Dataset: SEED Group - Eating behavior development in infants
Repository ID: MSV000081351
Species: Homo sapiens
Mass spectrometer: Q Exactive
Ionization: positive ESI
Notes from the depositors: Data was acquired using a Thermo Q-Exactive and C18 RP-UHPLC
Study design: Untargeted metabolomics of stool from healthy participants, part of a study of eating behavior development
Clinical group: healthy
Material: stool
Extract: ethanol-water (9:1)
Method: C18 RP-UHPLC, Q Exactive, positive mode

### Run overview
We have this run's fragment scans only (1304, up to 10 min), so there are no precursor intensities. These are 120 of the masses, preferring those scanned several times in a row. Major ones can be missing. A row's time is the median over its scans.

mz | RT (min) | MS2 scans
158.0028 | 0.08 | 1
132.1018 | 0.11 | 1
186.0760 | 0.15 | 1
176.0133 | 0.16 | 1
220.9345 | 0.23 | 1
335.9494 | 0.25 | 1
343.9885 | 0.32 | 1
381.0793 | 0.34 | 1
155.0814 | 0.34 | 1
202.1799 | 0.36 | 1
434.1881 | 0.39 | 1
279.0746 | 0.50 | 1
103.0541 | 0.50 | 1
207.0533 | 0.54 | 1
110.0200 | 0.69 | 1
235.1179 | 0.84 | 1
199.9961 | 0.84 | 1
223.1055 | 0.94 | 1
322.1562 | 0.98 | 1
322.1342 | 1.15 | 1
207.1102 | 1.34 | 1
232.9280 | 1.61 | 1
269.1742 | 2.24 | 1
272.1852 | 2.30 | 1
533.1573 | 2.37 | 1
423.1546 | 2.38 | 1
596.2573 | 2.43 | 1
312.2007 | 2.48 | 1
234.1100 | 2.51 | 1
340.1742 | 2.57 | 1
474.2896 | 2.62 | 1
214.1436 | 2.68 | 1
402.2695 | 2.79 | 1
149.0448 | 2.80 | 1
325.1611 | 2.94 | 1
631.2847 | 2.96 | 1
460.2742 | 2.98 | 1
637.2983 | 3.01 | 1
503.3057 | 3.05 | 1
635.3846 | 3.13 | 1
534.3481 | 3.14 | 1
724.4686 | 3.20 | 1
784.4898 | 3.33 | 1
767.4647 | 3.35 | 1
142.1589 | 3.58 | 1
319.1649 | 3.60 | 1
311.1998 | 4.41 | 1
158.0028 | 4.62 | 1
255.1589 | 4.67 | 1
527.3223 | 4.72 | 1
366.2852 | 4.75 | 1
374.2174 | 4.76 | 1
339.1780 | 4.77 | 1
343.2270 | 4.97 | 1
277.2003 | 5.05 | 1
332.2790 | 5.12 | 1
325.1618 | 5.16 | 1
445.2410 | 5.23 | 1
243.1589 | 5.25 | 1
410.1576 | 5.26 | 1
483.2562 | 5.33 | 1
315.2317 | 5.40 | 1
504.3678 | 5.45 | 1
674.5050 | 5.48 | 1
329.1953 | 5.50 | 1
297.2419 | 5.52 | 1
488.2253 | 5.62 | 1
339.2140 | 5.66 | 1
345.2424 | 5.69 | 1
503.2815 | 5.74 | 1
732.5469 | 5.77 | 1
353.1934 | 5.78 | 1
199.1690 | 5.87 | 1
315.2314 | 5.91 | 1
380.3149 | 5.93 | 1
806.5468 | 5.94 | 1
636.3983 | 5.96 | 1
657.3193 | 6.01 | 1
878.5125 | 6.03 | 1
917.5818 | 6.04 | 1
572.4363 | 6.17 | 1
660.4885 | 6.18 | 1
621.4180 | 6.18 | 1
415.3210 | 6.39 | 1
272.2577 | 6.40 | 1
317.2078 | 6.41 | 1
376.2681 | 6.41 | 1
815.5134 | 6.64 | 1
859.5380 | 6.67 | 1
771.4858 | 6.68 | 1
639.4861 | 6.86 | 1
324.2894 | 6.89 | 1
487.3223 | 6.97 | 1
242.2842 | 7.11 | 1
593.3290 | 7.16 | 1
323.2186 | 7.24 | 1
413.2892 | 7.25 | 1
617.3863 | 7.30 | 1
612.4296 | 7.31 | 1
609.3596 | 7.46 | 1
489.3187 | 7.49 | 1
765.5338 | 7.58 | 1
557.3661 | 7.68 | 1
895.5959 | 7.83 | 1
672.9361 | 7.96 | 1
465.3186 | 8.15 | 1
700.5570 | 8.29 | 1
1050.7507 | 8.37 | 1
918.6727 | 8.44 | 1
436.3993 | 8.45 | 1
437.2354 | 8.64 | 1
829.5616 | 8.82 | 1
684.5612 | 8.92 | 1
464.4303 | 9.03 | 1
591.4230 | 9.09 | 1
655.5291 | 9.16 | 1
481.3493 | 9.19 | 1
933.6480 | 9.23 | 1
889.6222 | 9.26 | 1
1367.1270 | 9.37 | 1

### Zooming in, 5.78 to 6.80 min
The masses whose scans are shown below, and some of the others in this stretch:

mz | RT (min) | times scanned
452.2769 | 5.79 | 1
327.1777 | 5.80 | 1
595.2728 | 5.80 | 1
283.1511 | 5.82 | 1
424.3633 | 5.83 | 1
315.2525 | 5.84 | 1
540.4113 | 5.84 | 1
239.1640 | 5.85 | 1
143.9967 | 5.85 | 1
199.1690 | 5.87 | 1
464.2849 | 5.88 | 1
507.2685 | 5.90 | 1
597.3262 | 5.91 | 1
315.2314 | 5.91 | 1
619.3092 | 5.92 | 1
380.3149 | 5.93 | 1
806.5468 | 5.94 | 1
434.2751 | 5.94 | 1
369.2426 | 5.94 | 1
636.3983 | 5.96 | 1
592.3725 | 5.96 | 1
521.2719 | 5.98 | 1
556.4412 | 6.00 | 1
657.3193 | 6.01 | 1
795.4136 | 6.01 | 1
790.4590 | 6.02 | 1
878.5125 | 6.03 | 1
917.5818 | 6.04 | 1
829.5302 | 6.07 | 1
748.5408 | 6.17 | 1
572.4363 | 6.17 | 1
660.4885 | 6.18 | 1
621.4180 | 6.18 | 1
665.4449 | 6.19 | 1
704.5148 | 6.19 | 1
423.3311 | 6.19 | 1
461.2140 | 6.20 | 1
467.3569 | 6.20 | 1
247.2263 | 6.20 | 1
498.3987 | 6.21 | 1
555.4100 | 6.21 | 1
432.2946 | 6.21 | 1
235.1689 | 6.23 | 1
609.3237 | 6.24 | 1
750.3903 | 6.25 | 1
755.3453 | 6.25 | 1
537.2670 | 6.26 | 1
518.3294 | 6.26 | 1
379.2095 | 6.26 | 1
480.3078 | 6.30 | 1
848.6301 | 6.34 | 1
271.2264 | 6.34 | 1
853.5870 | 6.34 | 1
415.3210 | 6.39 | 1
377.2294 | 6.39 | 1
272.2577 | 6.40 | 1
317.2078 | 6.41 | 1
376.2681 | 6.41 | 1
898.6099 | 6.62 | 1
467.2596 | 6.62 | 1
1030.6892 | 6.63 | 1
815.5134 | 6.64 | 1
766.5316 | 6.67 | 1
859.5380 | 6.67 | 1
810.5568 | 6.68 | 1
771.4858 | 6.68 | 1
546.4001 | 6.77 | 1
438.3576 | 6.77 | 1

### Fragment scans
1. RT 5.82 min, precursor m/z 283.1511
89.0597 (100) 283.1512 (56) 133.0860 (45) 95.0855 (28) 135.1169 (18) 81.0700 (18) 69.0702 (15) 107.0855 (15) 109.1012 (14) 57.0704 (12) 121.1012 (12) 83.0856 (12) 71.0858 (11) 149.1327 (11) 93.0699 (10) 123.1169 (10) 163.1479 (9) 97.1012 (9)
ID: Ion formula probably C13H24NaO5+. This scan alone may not settle the call.

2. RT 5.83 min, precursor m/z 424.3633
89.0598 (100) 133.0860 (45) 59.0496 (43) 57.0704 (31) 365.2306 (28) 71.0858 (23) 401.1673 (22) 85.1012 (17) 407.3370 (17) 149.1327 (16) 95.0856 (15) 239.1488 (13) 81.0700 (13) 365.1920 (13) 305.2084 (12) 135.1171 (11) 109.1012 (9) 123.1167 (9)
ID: Losses from the precursor: NH3 to 407.3370. [M+NH4]+ of C22H46O6; a weak lead is Laureth-5, CCCCCCCCCCCCOCCOCCOCCOCCOCCO or something close to it.
Candidates for C22H46O6 [M+NH4]+, with the chance of each: Laureth-5, CCCCCCCCCCCCOCCOCCOCCOCCOCCO (0.43); something else (0.57)

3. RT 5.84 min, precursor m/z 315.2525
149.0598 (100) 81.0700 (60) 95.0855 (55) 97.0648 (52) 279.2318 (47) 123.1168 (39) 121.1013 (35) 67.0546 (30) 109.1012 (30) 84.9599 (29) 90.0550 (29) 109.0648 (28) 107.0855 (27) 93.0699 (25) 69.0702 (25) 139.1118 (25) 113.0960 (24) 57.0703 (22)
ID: Losses from the precursor: 2 H2O to 279.2318. Peaks explained: 95.0855 C7H11+, 81.0700 C6H9+. The ion is C18H35O4+.

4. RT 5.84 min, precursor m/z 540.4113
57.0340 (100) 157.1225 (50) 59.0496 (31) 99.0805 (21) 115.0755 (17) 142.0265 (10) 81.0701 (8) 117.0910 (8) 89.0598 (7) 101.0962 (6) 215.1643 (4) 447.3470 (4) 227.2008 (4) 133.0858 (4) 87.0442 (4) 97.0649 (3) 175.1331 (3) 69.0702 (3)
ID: Likely formula C27H54O9 ([M+NH4]+, ion C27H58NO9+). This scan alone may not settle the call.
Candidates for C27H54O9 [M+NH4]+, with the chance of each: C=CCOCC(C)OCC(C)OCC(C)OCC(C)OCC(C)OCC(C)OCC(C)OCC(C)O (in silico) (0.06); C=CCOC(C)COC(C)COC(C)COC(C)COC(C)COC(C)COC(C)COC(C)CO (in silico) (0.04); something else (0.90)

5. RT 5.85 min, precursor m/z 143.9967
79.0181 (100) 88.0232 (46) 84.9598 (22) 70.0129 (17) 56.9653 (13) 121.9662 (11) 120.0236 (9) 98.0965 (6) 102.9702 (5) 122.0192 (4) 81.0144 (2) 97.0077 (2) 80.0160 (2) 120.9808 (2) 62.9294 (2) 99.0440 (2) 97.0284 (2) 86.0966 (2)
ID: By mass alone: 79.0181 C5H3O+.

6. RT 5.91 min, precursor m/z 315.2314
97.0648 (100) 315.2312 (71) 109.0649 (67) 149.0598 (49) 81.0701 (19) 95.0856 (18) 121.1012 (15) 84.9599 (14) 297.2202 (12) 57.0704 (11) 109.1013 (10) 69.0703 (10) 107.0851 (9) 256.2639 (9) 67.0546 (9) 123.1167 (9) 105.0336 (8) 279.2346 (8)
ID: Peaks explained: 109.0649 C7H9O+, 97.0648 C6H9O+, 81.0701 C6H9+. Tentative: progesterone (C21H30O2, [M+H]+), CC(=O)C1CCC2C3CCC4=CC(=O)CCC4(C)C3CCC12C, or a close isomer. Alternative with the same formula: CC(=O)C1CCC2C3CC=C4CC(=O)CCC4(C)C3CCC12C. Class: Lipids and lipid-like molecules / Steroids and steroid derivatives.

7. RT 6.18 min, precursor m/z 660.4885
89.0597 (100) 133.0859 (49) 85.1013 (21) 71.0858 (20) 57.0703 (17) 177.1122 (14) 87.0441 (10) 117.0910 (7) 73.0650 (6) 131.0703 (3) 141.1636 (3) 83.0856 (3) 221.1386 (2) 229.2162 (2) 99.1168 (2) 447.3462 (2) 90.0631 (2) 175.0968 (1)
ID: [M+NH4]+ of C32H66O12; a weak lead is CCCCCCCCCCOCCOCCOCCOCCOCCOCCOCCOCCOCCOCCOCCO or something close to it. Class: Organooxygen compounds.

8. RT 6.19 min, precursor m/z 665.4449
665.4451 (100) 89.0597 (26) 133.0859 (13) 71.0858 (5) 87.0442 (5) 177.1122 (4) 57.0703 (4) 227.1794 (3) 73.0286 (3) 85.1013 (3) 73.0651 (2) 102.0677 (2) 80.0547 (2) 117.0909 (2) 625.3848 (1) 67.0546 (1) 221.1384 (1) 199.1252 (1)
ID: Elutes with scan 7, and the two masses fit one molecule, C32H66O12, as [M+NH4]+ there and [M+Na]+ here. [M+Na]+ of C32H66O12; a weak lead is CCCCCCCCCCOCCOCCOCCOCCOCCOCCOCCOCCOCCOCCOCCO or something close to it. Class: Organooxygen compounds. Another ion of the same compound would help confirm this.

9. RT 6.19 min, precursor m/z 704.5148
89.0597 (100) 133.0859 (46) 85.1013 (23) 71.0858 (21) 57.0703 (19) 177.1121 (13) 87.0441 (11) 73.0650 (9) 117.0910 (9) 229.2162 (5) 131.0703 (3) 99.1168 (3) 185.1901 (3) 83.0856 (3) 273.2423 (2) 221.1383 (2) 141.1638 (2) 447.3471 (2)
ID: [M+NH4]+ of C34H70O13; a weak lead is CCCCCCCCCCOCCOCCOCCOCCOCCOCCOCCOCCOCCOCCOCCOCCO or something close to it. Class: Organooxygen compounds.

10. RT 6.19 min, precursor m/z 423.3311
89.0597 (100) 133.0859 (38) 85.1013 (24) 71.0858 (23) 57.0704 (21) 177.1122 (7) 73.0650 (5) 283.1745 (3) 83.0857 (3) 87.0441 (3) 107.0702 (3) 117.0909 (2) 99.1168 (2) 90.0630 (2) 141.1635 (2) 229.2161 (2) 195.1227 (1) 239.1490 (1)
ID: [M+H]+ of C22H46O7; a weak lead is CCCCCCCCCCOCCOCCOCCOCCOCCOCCO or something close to it. Class: Organooxygen compounds.

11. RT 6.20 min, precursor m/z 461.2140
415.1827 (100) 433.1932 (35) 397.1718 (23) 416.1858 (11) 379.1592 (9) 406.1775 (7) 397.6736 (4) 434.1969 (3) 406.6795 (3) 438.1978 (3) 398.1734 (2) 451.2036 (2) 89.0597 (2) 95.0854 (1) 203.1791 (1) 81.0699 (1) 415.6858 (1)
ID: No annotation.

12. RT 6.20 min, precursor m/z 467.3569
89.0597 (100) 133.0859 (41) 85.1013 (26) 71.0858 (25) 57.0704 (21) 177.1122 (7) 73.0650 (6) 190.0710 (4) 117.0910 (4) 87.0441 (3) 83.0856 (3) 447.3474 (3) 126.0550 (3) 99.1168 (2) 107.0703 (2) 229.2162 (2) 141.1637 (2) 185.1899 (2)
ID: Fragments: 89.0597 C4H9O2+, 85.1013 C6H13+, 71.0858 C5H11+. [M+H]+ of C24H50O8; a weak lead is CCCCCCCCCCOCCOCCOCCOCCOCCOCCOCCO or something close to it. Class: Organooxygen compounds.

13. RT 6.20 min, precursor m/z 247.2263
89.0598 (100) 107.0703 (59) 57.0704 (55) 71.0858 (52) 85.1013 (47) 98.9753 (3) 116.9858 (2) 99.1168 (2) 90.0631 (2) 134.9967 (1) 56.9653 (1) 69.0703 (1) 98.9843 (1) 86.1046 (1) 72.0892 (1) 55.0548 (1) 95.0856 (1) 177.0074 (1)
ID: [M+H]+ of C14H30O3; a weak lead is 2-(2-decoxyethoxy)ethanol, CCCCCCCCCCOCCOCCO or something close to it. Class: Organooxygen compounds.

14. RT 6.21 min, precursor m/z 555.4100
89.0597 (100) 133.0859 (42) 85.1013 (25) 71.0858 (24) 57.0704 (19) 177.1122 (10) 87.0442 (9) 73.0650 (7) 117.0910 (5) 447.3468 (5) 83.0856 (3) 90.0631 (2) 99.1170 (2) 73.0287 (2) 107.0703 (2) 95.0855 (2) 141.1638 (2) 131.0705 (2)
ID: Assigned ions: 89.0597 C4H9O2+, 85.1013 C6H13+, 71.0858 C5H11+, 57.0704 C4H9+. [M+H]+ of C28H58O10; a weak lead is CCCCCCCCCCOCCOCCOCCOCCOCCOCCOCCOCCOCCO or something close to it. Class: Organooxygen compounds.

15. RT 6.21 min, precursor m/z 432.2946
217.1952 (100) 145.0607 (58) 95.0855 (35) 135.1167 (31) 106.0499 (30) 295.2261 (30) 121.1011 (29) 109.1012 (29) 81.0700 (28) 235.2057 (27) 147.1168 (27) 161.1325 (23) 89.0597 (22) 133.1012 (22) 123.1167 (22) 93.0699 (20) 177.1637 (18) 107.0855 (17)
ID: Ion formula probably C22H42NO7+. This scan alone may not settle the call.

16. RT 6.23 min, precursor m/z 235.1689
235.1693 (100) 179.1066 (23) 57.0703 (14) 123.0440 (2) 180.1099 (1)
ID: Losses from the precursor: C4H8 to 179.1066. Likely 3,5-Ditert-butyl-4-hydroxybenzaldehyde, CC(C)(C)c1cc(C=O)cc(C(C)(C)C)c1O (C15H22O2, [M+H]+).
Candidates for C15H22O2 [M+H]+, with the chance of each: 3,5-Ditert-butyl-4-hydroxybenzaldehyde, CC(C)(C)c1cc(C=O)cc(C(C)(C)C)c1O (0.88); 3,5-Di-tert-butylsalicylaldehyde, CC(C)(C)c1cc(C=O)c(O)c(C(C)(C)C)c1 (0.06); something else (0.06)

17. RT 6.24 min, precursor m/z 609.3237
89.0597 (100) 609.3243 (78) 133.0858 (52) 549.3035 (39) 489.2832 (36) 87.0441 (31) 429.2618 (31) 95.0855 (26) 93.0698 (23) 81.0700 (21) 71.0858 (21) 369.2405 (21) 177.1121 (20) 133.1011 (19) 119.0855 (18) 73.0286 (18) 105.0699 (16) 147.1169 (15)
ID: Losses from the precursor: C2H4O2 to 549.3035, C6H12O6 to 429.2618. By mass alone: 95.0855 C7H11+, 93.0698 C7H9+, 89.0597 C4H9O2+, 87.0441 C4H7O2+, 81.0700 C6H9+. Often a marker: 89.0597 (polyethylene glycol unit); isomers are possible. Formula candidates: C32H49O11+, score 0.14.

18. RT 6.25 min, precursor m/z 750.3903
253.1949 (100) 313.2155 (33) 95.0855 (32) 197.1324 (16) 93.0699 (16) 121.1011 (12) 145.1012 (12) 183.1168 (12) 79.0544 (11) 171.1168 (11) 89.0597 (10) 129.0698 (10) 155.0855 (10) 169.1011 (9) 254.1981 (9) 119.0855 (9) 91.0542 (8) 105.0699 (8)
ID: By mass alone: 145.1012 C11H13+, 121.1011 C9H13+, 95.0855 C7H11+, 93.0699 C7H9+, 79.0544 C6H7+. Formula candidates: C35H60NO16+, score 0.72. The first would be C35H56O16 as [M+NH4]+.

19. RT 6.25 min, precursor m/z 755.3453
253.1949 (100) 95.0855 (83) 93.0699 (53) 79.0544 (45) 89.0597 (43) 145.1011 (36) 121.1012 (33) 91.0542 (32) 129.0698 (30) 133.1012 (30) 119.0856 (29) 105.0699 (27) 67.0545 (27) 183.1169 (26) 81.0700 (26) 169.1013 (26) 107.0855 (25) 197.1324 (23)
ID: By mass alone: 145.1011 C11H13+, 95.0855 C7H11+, 93.0699 C7H9+, 89.0597 C4H9O2+, 79.0544 C6H7+. Often a marker: 89.0597 (polyethylene glycol unit); isomers are possible. Formula candidates: C37H55O16+, score 0.26.

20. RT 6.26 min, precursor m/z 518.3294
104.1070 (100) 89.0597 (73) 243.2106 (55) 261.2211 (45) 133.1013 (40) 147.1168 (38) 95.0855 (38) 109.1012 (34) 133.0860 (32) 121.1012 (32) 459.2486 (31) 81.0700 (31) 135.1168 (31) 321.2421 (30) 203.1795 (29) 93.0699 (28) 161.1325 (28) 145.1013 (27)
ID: Ion formula probably C26H48NO9+. This scan alone may not settle the call.

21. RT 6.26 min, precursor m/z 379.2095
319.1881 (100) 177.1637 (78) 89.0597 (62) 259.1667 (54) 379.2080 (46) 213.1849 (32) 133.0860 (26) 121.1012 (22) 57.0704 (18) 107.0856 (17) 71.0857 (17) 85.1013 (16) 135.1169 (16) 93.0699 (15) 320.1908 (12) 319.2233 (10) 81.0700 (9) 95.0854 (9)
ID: Peaks explained: 319.1881 C17H28NaO4+, 177.1637 C13H21+. Likely formula C19H32O6 ([M+Na]+, ion C19H32NaO6+).

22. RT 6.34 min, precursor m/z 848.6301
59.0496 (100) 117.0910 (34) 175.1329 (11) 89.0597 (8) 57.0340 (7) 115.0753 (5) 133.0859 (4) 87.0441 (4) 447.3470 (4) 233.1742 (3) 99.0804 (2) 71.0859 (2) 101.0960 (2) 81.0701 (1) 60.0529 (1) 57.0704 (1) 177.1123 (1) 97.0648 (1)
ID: Assigned ions: 175.1329 C9H19O3+, 117.0910 C6H13O2+, 89.0597 C4H9O2+, 59.0496 C3H7O+. Likely CC(O)COC(C)COC(C)COC(C)COC(C)COC(C)COC(C)COC(C)COC(C)COC(C)COC(C)COC(C)COC(C)COC(C)CO (C42H86O15, [M+NH4]+). Class: Organooxygen compounds.
Candidates for C42H86O15 [M+NH4]+, with the chance of each: CC(O)COC(C)COC(C)COC(C)COC(C)COC(C)COC(C)COC(C)COC(C)COC(C)COC(C)COC(C)COC(C)COC(C)CO (0.78); something else (0.22)

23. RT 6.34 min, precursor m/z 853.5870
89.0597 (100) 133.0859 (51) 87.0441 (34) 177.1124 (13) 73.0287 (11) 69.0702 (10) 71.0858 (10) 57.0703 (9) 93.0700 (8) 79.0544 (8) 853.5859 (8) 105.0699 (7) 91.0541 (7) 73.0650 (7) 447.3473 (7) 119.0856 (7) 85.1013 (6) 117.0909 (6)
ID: Elutes with scan 22, and the two masses fit one molecule, C42H86O15, as [M+NH4]+ there and [M+Na]+ here. Likely CC(O)COC(C)COC(C)COC(C)COC(C)COC(C)COC(C)COC(C)COC(C)COC(C)COC(C)COC(C)COC(C)COC(C)CO (C42H86O15, [M+Na]+). Class: Organooxygen compounds. Another ion of the same compound would help confirm this.

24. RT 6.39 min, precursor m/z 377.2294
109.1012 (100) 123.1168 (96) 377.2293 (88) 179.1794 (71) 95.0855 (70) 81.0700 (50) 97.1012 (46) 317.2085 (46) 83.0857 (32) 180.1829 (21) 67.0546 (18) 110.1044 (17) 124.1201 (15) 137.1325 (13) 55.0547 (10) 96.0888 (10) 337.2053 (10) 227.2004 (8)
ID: Likely formula C20H34O5 ([M+Na]+, ion C20H34NaO5+).

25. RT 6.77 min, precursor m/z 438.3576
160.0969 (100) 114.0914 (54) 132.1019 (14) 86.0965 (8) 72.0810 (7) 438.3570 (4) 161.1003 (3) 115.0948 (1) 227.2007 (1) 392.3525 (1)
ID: Likely formula C26H47NO4 ([M+H]+, ion C26H48NO4+). Class: Carboxylic acids and derivatives.

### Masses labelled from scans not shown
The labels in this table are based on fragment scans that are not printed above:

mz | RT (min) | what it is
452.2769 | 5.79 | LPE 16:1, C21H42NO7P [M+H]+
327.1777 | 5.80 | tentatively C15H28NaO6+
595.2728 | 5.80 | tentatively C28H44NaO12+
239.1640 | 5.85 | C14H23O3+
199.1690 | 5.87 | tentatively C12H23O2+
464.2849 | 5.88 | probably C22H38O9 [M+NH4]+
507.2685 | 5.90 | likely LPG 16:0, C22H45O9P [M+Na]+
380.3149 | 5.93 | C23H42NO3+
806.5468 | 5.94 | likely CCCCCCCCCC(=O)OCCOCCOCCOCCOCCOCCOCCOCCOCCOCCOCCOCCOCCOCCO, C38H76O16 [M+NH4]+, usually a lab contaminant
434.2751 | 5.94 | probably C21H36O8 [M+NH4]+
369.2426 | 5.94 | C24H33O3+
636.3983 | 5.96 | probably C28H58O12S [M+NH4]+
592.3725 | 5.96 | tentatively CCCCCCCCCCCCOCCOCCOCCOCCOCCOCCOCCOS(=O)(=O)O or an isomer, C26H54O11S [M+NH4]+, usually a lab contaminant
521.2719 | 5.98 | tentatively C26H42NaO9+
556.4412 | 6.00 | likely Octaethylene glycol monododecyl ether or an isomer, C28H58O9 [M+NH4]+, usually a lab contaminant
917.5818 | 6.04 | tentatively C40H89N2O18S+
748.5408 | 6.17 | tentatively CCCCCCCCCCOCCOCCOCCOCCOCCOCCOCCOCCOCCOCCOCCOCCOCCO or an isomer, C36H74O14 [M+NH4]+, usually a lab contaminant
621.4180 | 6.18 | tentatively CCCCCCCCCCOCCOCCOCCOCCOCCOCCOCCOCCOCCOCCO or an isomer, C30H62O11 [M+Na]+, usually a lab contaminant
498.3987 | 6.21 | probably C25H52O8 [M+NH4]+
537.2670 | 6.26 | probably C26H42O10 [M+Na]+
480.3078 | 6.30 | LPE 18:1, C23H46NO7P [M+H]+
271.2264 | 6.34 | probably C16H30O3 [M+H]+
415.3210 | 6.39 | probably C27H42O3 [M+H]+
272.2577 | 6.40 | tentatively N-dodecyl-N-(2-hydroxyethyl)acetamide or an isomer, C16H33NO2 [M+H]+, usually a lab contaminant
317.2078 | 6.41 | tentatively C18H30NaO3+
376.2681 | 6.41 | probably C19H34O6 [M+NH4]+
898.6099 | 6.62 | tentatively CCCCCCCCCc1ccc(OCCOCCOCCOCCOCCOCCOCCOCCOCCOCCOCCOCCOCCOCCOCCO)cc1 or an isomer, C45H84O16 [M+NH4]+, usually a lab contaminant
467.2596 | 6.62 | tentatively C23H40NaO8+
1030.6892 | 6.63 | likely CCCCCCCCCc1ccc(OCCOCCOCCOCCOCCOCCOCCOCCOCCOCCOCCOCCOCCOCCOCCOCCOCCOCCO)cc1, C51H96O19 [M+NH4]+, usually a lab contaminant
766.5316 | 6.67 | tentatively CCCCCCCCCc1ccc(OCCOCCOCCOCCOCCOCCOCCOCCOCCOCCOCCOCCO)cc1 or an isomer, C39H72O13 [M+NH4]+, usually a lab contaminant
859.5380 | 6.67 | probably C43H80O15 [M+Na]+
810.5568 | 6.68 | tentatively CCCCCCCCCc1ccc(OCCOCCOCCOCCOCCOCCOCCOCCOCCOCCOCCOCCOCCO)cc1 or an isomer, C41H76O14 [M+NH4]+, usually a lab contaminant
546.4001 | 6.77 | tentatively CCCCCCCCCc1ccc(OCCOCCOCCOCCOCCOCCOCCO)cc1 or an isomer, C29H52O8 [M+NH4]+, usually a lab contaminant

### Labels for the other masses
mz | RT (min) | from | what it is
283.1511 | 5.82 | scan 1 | tentatively C13H24NaO5+
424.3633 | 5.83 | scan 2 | tentatively Laureth-5 or an isomer, C22H46O6 [M+NH4]+, usually a lab contaminant
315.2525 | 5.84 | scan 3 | C18H35O4+
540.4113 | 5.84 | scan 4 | probably C27H54O9 [M+NH4]+
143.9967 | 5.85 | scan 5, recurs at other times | unknown (perhaps background, or a peak's tail)
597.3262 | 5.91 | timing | probably [M+Na]+ of the molecule that gives 592.3725 (tentatively CCCCCCCCCCCCOCCOCCOCCOCCOCCOCCOCCOS(=O)(=O)O or an isomer), usually a lab contaminant
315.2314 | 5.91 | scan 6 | tentatively progesterone or an isomer, C21H30O2 [M+H]+
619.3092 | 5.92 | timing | probably [M+2Na-H]+ of the molecule that gives 592.3725 (tentatively CCCCCCCCCCCCOCCOCCOCCOCCOCCOCCOCCOS(=O)(=O)O or an isomer), usually a lab contaminant
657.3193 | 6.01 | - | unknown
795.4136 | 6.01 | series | likely a PEG-type polymer or detergent, one of a series 44.026 Da apart in neutral mass
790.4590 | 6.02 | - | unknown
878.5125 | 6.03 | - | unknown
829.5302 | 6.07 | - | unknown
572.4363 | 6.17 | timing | probably [M+NH4]+ of the molecule that gives 555.4100 (tentatively CCCCCCCCCCOCCOCCOCCOCCOCCOCCOCCOCCOCCO or an isomer), usually a lab contaminant
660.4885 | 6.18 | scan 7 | tentatively CCCCCCCCCCOCCOCCOCCOCCOCCOCCOCCOCCOCCOCCOCCO or an isomer, C32H66O12 [M+NH4]+, usually a lab contaminant
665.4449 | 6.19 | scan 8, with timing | probably [M+Na]+ of the molecule that gives 660.4885 (tentatively CCCCCCCCCCOCCOCCOCCOCCOCCOCCOCCOCCOCCOCCOCCO or an isomer), usually a lab contaminant
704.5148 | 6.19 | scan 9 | tentatively CCCCCCCCCCOCCOCCOCCOCCOCCOCCOCCOCCOCCOCCOCCOCCO or an isomer, C34H70O13 [M+NH4]+, usually a lab contaminant
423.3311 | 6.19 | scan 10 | tentatively CCCCCCCCCCOCCOCCOCCOCCOCCOCCO or an isomer, C22H46O7 [M+H]+, usually a lab contaminant
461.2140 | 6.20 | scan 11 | unknown
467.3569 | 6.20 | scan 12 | tentatively CCCCCCCCCCOCCOCCOCCOCCOCCOCCOCCO or an isomer, C24H50O8 [M+H]+, usually a lab contaminant
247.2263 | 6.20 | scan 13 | tentatively 2-(2-decoxyethoxy)ethanol or an isomer, C14H30O3 [M+H]+, usually a lab contaminant
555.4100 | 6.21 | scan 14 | tentatively CCCCCCCCCCOCCOCCOCCOCCOCCOCCOCCOCCOCCO or an isomer, C28H58O10 [M+H]+, usually a lab contaminant
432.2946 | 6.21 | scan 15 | tentatively C22H42NO7+
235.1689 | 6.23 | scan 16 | likely 3,5-Ditert-butyl-4-hydroxybenzaldehyde, C15H22O2 [M+H]+, usually a lab contaminant
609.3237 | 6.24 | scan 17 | unknown
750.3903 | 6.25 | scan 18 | unknown
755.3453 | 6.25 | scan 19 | unknown
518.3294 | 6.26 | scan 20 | tentatively C26H48NO9+
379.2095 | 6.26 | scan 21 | probably C19H32O6 [M+Na]+
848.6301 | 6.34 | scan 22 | likely CC(O)COC(C)COC(C)COC(C)COC(C)COC(C)COC(C)COC(C)COC(C)COC(C)COC(C)COC(C)COC(C)COC(C)CO, C42H86O15 [M+NH4]+, usually a lab contaminant
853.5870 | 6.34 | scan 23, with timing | probably [M+Na]+ of the molecule that gives 848.6301 (C42H86O15), usually a lab contaminant
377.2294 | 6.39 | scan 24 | probably C20H34O5 [M+Na]+
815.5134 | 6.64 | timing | probably [M+Na]+ of the molecule that gives 810.5568 (C41H76O14), usually a lab contaminant
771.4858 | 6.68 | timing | probably [M+Na]+ of the molecule that gives 766.5316 (C39H72O13), usually a lab contaminant
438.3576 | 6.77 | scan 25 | probably C26H47NO4 [M+H]+

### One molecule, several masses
- At 5.96 min, 3 masses probably come from one molecule, tentatively CCCCCCCCCCCCOCCOCCOCCOCCOCCOCCOCCOS(=O)(=O)O or an isomer (C26H54O11S), usually a lab contaminant: 592.3725 [M+NH4]+, 597.3262 [M+Na]+ and 619.3092 [M+2Na-H]+.
- At 6.18 min, 2 masses probably come from one molecule, tentatively CCCCCCCCCCOCCOCCOCCOCCOCCOCCOCCOCCOCCOCCOCCO or an isomer (C32H66O12), usually a lab contaminant: 660.4885 [M+NH4]+ and 665.4449 [M+Na]+.
- At 6.21 min, 2 masses probably come from one molecule, tentatively CCCCCCCCCCOCCOCCOCCOCCOCCOCCOCCOCCOCCO or an isomer (C28H58O10), usually a lab contaminant: 555.4100 [M+H]+ and 572.4363 [M+NH4]+.
- At 6.34 min, 2 masses probably come from one molecule, likely CC(O)COC(C)COC(C)COC(C)COC(C)COC(C)COC(C)COC(C)COC(C)COC(C)COC(C)COC(C)COC(C)COC(C)CO (C42H86O15), usually a lab contaminant: 848.6301 [M+NH4]+ and 853.5870 [M+Na]+.
- At 6.67 min, 2 masses probably come from one molecule, tentatively CCCCCCCCCc1ccc(OCCOCCOCCOCCOCCOCCOCCOCCOCCOCCOCCOCCO)cc1 or an isomer (C39H72O13), usually a lab contaminant: 766.5316 [M+NH4]+ and 771.4858 [M+Na]+.
- At 6.68 min, 2 masses probably come from one molecule, tentatively CCCCCCCCCc1ccc(OCCOCCOCCOCCOCCOCCOCCOCCOCCOCCOCCOCCOCCO)cc1 or an isomer (C41H76O14), usually a lab contaminant: 810.5568 [M+NH4]+ and 815.5134 [M+Na]+.